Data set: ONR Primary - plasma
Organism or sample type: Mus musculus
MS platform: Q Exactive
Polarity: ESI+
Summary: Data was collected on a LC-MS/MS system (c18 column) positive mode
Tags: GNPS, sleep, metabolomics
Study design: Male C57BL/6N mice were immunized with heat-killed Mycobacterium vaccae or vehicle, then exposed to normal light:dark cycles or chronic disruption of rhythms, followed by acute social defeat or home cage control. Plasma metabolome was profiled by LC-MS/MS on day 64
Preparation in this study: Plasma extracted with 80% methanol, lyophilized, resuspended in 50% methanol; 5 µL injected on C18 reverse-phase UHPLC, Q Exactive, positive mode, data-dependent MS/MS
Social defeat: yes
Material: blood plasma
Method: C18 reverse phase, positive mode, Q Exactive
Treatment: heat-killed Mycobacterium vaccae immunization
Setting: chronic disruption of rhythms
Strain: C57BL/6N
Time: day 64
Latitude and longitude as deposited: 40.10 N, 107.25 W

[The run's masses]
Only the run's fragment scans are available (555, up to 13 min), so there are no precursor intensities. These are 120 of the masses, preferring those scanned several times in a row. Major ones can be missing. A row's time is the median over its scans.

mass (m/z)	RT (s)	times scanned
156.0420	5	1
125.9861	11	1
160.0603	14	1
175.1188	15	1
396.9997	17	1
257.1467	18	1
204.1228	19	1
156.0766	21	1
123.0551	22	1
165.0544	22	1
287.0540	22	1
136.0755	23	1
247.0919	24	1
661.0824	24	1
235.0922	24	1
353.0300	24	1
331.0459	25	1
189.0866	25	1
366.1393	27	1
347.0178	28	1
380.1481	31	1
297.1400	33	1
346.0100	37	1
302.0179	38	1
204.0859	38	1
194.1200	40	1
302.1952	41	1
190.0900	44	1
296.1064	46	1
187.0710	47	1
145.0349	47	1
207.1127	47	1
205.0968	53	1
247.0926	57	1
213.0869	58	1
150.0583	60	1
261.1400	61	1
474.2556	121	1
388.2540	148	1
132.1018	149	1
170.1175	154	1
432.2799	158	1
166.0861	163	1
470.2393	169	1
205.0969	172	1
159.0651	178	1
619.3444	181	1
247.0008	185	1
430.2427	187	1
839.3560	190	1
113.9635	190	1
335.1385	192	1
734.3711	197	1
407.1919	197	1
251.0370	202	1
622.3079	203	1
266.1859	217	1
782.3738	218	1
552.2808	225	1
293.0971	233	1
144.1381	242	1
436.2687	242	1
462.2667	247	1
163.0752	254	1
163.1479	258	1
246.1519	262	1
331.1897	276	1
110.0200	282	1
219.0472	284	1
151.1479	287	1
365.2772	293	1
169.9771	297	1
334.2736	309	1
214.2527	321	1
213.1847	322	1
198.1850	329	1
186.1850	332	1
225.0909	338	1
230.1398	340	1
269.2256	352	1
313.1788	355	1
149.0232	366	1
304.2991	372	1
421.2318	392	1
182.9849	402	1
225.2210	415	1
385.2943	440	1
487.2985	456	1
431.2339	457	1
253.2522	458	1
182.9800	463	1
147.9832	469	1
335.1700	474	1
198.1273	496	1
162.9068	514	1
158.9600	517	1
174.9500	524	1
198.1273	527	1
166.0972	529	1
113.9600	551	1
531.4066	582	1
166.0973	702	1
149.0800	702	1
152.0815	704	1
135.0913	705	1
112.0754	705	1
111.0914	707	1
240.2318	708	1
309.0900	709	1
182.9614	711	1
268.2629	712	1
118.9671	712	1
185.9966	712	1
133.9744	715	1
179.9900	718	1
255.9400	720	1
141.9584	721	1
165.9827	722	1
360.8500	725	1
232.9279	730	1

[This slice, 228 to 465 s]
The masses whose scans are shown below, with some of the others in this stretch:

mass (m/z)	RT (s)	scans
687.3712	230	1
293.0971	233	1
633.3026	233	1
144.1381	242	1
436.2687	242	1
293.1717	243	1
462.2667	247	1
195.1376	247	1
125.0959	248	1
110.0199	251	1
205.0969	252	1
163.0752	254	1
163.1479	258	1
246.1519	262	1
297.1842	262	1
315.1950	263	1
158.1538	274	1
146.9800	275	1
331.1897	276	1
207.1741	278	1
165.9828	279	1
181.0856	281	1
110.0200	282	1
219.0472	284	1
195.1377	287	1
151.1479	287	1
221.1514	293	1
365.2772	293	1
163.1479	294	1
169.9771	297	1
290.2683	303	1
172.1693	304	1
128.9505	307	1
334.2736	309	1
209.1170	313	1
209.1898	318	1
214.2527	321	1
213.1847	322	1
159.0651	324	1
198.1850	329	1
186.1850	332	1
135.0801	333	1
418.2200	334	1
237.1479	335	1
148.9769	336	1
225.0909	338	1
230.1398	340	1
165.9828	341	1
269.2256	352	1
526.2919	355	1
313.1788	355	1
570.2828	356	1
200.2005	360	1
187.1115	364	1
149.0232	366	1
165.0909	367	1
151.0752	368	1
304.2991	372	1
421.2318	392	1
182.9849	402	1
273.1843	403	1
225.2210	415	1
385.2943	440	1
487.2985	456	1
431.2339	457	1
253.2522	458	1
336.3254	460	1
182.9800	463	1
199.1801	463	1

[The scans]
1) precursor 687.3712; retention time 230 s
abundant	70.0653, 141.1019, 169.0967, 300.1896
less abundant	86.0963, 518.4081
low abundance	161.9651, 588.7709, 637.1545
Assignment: Fragments with one fitting formula: 169.0967 C8H13N2O2+, 141.1019 C7H13N2O+, 86.0963 C5H12N+, 70.0653 C4H8N+. No confident formula. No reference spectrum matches.

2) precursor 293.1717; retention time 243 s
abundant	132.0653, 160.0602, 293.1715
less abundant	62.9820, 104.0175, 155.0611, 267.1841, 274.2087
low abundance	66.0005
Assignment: Tentative composition C15H26NaO4+. This ion alone may not settle the call. Some main peaks are unassigned, so the spectrum may be mixed.

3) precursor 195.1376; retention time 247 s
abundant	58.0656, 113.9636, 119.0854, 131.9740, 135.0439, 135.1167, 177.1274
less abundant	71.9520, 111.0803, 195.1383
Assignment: Ion formula C12H19O2+; adduct and structure open.

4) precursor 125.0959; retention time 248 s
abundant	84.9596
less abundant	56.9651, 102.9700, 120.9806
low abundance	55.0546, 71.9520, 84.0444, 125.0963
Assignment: Tentative composition C8H13O+. This scan alone may not settle the call. Some main peaks are unassigned, so the spectrum may be mixed.

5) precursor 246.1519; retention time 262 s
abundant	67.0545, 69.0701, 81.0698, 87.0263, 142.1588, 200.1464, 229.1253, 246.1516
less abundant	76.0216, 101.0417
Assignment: [M+H]+ of C12H23NO2S, probably 2-octyl-1,3-thiazolidine-4-carboxylic acid, CCCCCCCCC1NC(C(=O)O)CS1. Confidence 0.70. Likely class: Carboxylic acids and derivatives.
Peak assignments: 67.0545 C5H7+; 69.0701 C5H9+; 76.0216 C2H6NS+; 81.0698 C6H9+; 87.0263 C4H7S+; 101.0417 C5H9S+; 142.1588 C9H20N+; 200.1464 C11H22NS+ loss of CH2O2; 229.1253 C12H21O2S+ loss of NH3; 246.1516 C12H24NO2S+ precursor
Possible structures for C12H23NO2S [M+H]+ (probability): 2-octyl-1,3-thiazolidine-4-carboxylic acid, CCCCCCCCC1NC(C(=O)O)CS1: 70%; something else: 30%

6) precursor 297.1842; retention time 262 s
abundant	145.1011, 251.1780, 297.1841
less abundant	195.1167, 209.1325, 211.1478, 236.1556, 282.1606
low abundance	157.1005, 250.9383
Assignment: Ion formula C20H25O2+; adduct and structure open. Confidence 1.00. Likely class: Prenol lipids.
Peak assignments: 145.1011 C11H13+; 157.1005 C12H13+; 195.1167 C15H15+; 209.1325 C16H17+ loss of C4H8O2; 211.1478 C16H19+ loss of C4H6O2; 236.1556 C18H20+•; 282.1606 C19H22O2+•; 297.1841 C20H25O2+ precursor

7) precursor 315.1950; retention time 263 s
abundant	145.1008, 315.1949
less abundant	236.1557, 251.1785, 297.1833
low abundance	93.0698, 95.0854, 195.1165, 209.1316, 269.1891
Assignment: Ion formula C20H27O3+; adduct and structure open. Confidence 1.00.
Peak assignments: 93.0698 C7H9+; 95.0854 C7H11+; 145.1008 C11H13+; 195.1165 C15H15+; 209.1316 C16H17+; 236.1557 C18H20+•; 251.1785 C19H23+ loss of CH2O2 + H2O; 269.1891 C19H25O+ loss of CH2O2; 315.1949 C20H27O3+ precursor
Possible structures for C20H28O4 [M+H-H2O]+ (probability): CC(C)(O)c1ccc2c(c1)C(O)CC1C(C)(C(=O)O)CCCC21C: 26%; something else: 74%

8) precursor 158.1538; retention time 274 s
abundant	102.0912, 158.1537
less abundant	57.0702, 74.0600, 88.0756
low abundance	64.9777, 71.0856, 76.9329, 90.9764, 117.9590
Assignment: C9H20NO+; most likely C9H19NO as [M+H]+. No structure assigned. Confidence 0.96.
Peak assignments: 57.0702 C4H9+; 71.0856 C5H11+ loss of C4H9NO; 74.0600 C3H8NO+ loss of C6H12; 88.0756 C4H10NO+ loss of C5H10; 102.0912 C5H12NO+ loss of C4H8; 158.1537 C9H20NO+ precursor

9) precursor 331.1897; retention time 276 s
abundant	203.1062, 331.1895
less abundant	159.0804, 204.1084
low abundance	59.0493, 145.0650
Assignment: Ion formula C20H27O4+; adduct and structure open. Confidence 0.99.
Peak assignments: 145.0650 C10H9O+; 159.0804 C11H11O+; 203.1062 C13H15O2+; 331.1895 C20H27O4+ precursor

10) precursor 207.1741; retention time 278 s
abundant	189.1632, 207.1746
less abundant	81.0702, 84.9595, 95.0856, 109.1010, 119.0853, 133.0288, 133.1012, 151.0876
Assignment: Ion formula C14H23O+; adduct and structure open. Confidence 1.00.
Peak assignments: 81.0702 C6H9+; 95.0856 C7H11+; 109.1010 C8H13+ loss of C6H10O; 119.0853 C9H11+ loss of C5H12O; 133.1012 C10H13+ loss of C4H10O; 189.1632 C14H21+ loss of H2O; 207.1746 C14H23O+ precursor

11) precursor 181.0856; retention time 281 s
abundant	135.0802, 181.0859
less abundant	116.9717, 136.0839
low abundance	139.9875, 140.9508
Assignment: C10H13O3+; most likely C10H12O3 as [M+H]+. No structure assigned. Confidence 0.84.
Peak assignments: 135.0802 C9H11O+ loss of CH2O2; 181.0859 C10H13O3+ precursor

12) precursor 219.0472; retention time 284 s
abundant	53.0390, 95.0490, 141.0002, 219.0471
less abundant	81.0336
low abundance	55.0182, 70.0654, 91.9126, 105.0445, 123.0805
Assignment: [M+H]+ of C12H10O2S, probably Diphenylsulfone, O=S(=O)(c1ccccc1)c1ccccc1. Confidence 0.88. Likely class: Benzene and substituted derivatives.
Peak assignments: 53.0390 C4H5+; 81.0336 C5H5O+; 95.0490 C6H7O+; 141.0002 C6H5O2S+ (piece *S(=O)(=O)c1ccccc1); 219.0471 C12H11O2S+ precursor
Possible structures for C12H10O2S [M+H]+ (probability): Diphenylsulfone, O=S(=O)(c1ccccc1)c1ccccc1: 88%; something else: 12%

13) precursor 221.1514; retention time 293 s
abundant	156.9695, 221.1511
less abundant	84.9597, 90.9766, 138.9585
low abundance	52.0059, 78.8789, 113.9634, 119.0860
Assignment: Ion formula C12H22NaO2+; adduct and structure open. This ion alone may not settle the call.

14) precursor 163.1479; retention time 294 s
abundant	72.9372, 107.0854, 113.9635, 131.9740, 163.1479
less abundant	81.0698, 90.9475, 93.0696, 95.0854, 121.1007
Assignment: Ion formula C12H19+; adduct and structure open. This scan alone may not settle the call. Some main peaks are unassigned, so the spectrum may be mixed.

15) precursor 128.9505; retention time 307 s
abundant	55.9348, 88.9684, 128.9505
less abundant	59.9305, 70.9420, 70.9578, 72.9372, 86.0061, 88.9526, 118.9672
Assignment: Likely inorganic or metal-containing ion. Confidence 0.80.

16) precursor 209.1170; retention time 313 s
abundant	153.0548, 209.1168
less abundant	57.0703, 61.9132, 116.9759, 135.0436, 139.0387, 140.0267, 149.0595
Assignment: C12H17O3+; most likely C12H16O3 as [M+H]+. No structure assigned. Confidence 0.71.
Peak assignments: 57.0703 C4H9+; 135.0436 C8H7O2+ loss of C4H10O; 139.0387 C7H7O3+ loss of C5H10; 149.0595 C9H9O2+ loss of C3H8O; 153.0548 C8H9O3+ loss of C4H8; 209.1168 C12H17O3+ precursor

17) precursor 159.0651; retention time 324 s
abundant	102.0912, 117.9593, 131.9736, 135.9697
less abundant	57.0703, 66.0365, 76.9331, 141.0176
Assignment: Likely inorganic or metal-containing ion. This scan alone may not settle the call. Confidence 0.78.

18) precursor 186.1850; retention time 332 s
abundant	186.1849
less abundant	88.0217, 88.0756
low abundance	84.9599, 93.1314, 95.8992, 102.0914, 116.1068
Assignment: [M+H]+ of C11H23NO; a weak lead is undecanamide, CCCCCCCCCCC(N)=O or something close to it. Confidence 0.63.
Peak assignments: 88.0756 C4H10NO+ loss of C7H14; 102.0914 C5H12NO+ loss of C6H12; 116.1068 C6H14NO+ loss of C5H10; 186.1849 C11H24NO+ precursor

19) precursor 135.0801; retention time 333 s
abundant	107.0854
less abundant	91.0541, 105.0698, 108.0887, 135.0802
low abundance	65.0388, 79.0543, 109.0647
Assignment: C9H11O+; most likely C9H10O as [M+H]+. No structure assigned. Confidence 0.88. Likely class: Benzene and substituted derivatives.
Peak assignments: 91.0541 C7H7+ loss of C2H4O; 105.0698 C8H9+ loss of CH2O; 107.0854 C8H11+ loss of CO; 109.0647 C7H9O+ loss of C2H2; 135.0802 C9H11O+ precursor
Possible structures for C9H10O [M+H]+ (probability): 3,4-Dimethylbenzaldehyde, Cc1ccc(C=O)cc1C: 15%; 2,4-Dimethylbenzaldehyde, Cc1ccc(C=O)c(C)c1: 7%; 3,5-Dimethylbenzaldehyde, Cc1cc(C)cc(C=O)c1: 4%; something else: 74%

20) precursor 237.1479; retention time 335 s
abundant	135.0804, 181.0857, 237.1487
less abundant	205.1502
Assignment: C14H21O3+; most likely C14H20O3 as [M+H]+. No structure assigned. Confidence 0.75.
Peak assignments: 135.0804 C9H11O+; 181.0857 C10H13O3+ loss of C4H8; 237.1487 C14H21O3+ precursor

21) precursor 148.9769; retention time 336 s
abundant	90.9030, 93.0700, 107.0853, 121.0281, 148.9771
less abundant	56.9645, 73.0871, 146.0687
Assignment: No confident formula. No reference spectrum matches.

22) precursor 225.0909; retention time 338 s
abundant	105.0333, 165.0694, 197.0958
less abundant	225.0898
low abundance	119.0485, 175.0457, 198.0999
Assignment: Tentatively methyl 2-hydroxy-2,2-diphenylacetate, COC(=O)C(O)(c1ccccc1)c1ccccc1 (C15H14O3, [M+H-H2O]+). Confidence 0.69.
Peak assignments: 105.0333 C7H5O+; 165.0694 C13H9+ loss of C2H4O2; 197.0958 C14H13O+ loss of CO; 225.0898 C15H13O2+ precursor
Possible structures for C15H14O3 [M+H-H2O]+ (probability): methyl 2-hydroxy-2,2-diphenylacetate, COC(=O)C(O)(c1ccccc1)c1ccccc1: 69%; something else: 31%

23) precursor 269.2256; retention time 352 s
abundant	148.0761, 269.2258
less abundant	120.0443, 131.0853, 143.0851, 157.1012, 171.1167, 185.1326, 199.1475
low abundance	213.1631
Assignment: Ion formula C20H29+; adduct and structure open. This scan alone may not settle the call. Confidence 0.96.
Peak assignments: 131.0853 C10H11+; 143.0851 C11H11+; 157.1012 C12H13+; 171.1167 C13H15+ loss of C7H14; 185.1326 C14H17+ loss of C6H12; 199.1475 C15H19+ loss of C5H10; 213.1631 C16H21+ loss of C4H8; 269.2258 C20H29+ precursor

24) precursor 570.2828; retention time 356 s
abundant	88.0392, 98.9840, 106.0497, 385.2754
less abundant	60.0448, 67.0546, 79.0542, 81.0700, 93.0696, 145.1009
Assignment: Likely the lipid LPS 22:6 (C28H44NO9P, [M+H]+). Confidence 0.80.
Peak assignments: 60.0448 C2H6NO+; 67.0546 C5H7+; 79.0542 C6H7+; 81.0700 C6H9+; 88.0392 C3H6NO2+; 93.0696 C7H9+; 98.9840 H4O4P+; 106.0497 C3H8NO3+; 145.1009 C11H13+

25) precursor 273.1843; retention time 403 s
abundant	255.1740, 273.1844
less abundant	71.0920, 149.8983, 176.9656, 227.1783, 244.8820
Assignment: C18H25O2+; most likely C18H24O2 as [M+H]+. No structure assigned. Confidence 0.85.
Peak assignments: 227.1783 C17H23+ loss of CH2O2; 255.1740 C18H23O+ loss of H2O; 273.1844 C18H25O2+ precursor
Possible structures for C18H24O2 [M+H]+ (probability): Galaxolidone, CC1COC(=O)c2cc3c(cc21)C(C)(C)C(C)C3(C)C: 43%; something else: 57%

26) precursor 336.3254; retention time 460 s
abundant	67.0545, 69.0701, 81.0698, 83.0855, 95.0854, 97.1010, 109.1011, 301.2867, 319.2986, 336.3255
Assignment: A weak lead: FA 22:2 amide, C22H41NO, [M+H]+. Confidence 0.61.
Peak assignments: 67.0545 C5H7+; 69.0701 C5H9+; 81.0698 C6H9+; 83.0855 C6H11+; 95.0854 C7H11+; 97.1010 C7H13+; 109.1011 C8H13+; 319.2986 C22H39O+ loss of NH3; 336.3255 C22H42NO+ precursor

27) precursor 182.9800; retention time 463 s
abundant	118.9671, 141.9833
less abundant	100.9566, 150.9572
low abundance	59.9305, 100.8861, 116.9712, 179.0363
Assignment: Likely inorganic or metal-containing ion. Confidence 0.80.

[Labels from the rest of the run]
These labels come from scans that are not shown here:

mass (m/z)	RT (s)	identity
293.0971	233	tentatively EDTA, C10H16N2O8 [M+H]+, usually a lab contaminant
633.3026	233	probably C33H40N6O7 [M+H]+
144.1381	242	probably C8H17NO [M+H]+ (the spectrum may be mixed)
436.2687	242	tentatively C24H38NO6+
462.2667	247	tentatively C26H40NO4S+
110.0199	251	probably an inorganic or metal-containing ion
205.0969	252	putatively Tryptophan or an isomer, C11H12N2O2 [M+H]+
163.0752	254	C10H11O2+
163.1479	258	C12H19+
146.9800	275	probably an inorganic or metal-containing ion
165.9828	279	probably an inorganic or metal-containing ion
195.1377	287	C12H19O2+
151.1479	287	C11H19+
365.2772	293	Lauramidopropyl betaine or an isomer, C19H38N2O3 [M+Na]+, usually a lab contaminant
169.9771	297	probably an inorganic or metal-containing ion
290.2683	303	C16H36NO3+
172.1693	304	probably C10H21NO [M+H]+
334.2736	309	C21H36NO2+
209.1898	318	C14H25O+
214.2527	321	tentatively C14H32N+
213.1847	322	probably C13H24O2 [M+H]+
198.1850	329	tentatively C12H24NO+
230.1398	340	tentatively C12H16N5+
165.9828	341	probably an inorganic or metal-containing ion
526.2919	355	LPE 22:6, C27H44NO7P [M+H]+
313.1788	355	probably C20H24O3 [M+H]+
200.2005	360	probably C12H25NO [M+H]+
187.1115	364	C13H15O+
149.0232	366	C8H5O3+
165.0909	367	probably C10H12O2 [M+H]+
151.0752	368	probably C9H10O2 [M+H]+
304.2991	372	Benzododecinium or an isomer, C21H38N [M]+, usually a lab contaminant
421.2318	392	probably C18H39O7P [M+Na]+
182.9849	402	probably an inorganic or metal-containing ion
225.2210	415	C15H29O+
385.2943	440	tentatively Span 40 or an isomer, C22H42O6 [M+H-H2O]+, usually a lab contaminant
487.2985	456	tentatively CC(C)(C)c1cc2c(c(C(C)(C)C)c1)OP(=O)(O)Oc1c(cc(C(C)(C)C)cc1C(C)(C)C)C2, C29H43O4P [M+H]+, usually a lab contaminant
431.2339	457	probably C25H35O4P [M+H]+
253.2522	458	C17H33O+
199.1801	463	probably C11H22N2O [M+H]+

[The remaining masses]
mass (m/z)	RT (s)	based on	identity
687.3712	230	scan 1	not assigned
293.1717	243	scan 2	tentatively C15H26NaO4+ (the spectrum may be mixed)
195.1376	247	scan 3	probably C12H19O2+
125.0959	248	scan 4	tentatively C8H13O+ (the spectrum may be mixed)
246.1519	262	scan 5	likely 2-octyl-1,3-thiazolidine-4-carboxylic acid, C12H23NO2S [M+H]+
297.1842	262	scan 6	C20H25O2+
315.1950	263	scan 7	C20H27O3+
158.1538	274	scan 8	probably C9H19NO [M+H]+
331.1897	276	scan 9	C20H27O4+
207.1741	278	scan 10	C14H23O+
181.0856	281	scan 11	probably C10H12O3 [M+H]+
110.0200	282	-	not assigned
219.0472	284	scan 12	likely Diphenylsulfone, C12H10O2S [M+H]+, usually a lab contaminant
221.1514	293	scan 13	probably C12H22NaO2+
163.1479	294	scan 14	probably C12H19+ (the spectrum may be mixed)
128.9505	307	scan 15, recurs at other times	probably an inorganic or metal-containing ion (perhaps background, or a peak's tail)
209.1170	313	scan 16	probably C12H16O3 [M+H]+
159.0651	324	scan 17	probably an inorganic or metal-containing ion
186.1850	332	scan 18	tentatively undecanamide or an isomer, C11H23NO [M+H]+
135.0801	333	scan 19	probably C9H10O [M+H]+
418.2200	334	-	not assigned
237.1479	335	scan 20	probably C14H20O3 [M+H]+
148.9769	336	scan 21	not assigned
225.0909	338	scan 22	tentatively methyl 2-hydroxy-2,2-diphenylacetate, C15H14O3 [M+H-H2O]+
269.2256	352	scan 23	probably C20H29+
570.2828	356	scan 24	likely LPS 22:6, C28H44NO9P [M+H]+
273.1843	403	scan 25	probably C18H24O2 [M+H]+
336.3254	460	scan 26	tentatively FA 22:2 amide, C22H41NO [M+H]+, usually a lab contaminant
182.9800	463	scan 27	probably an inorganic or metal-containing ion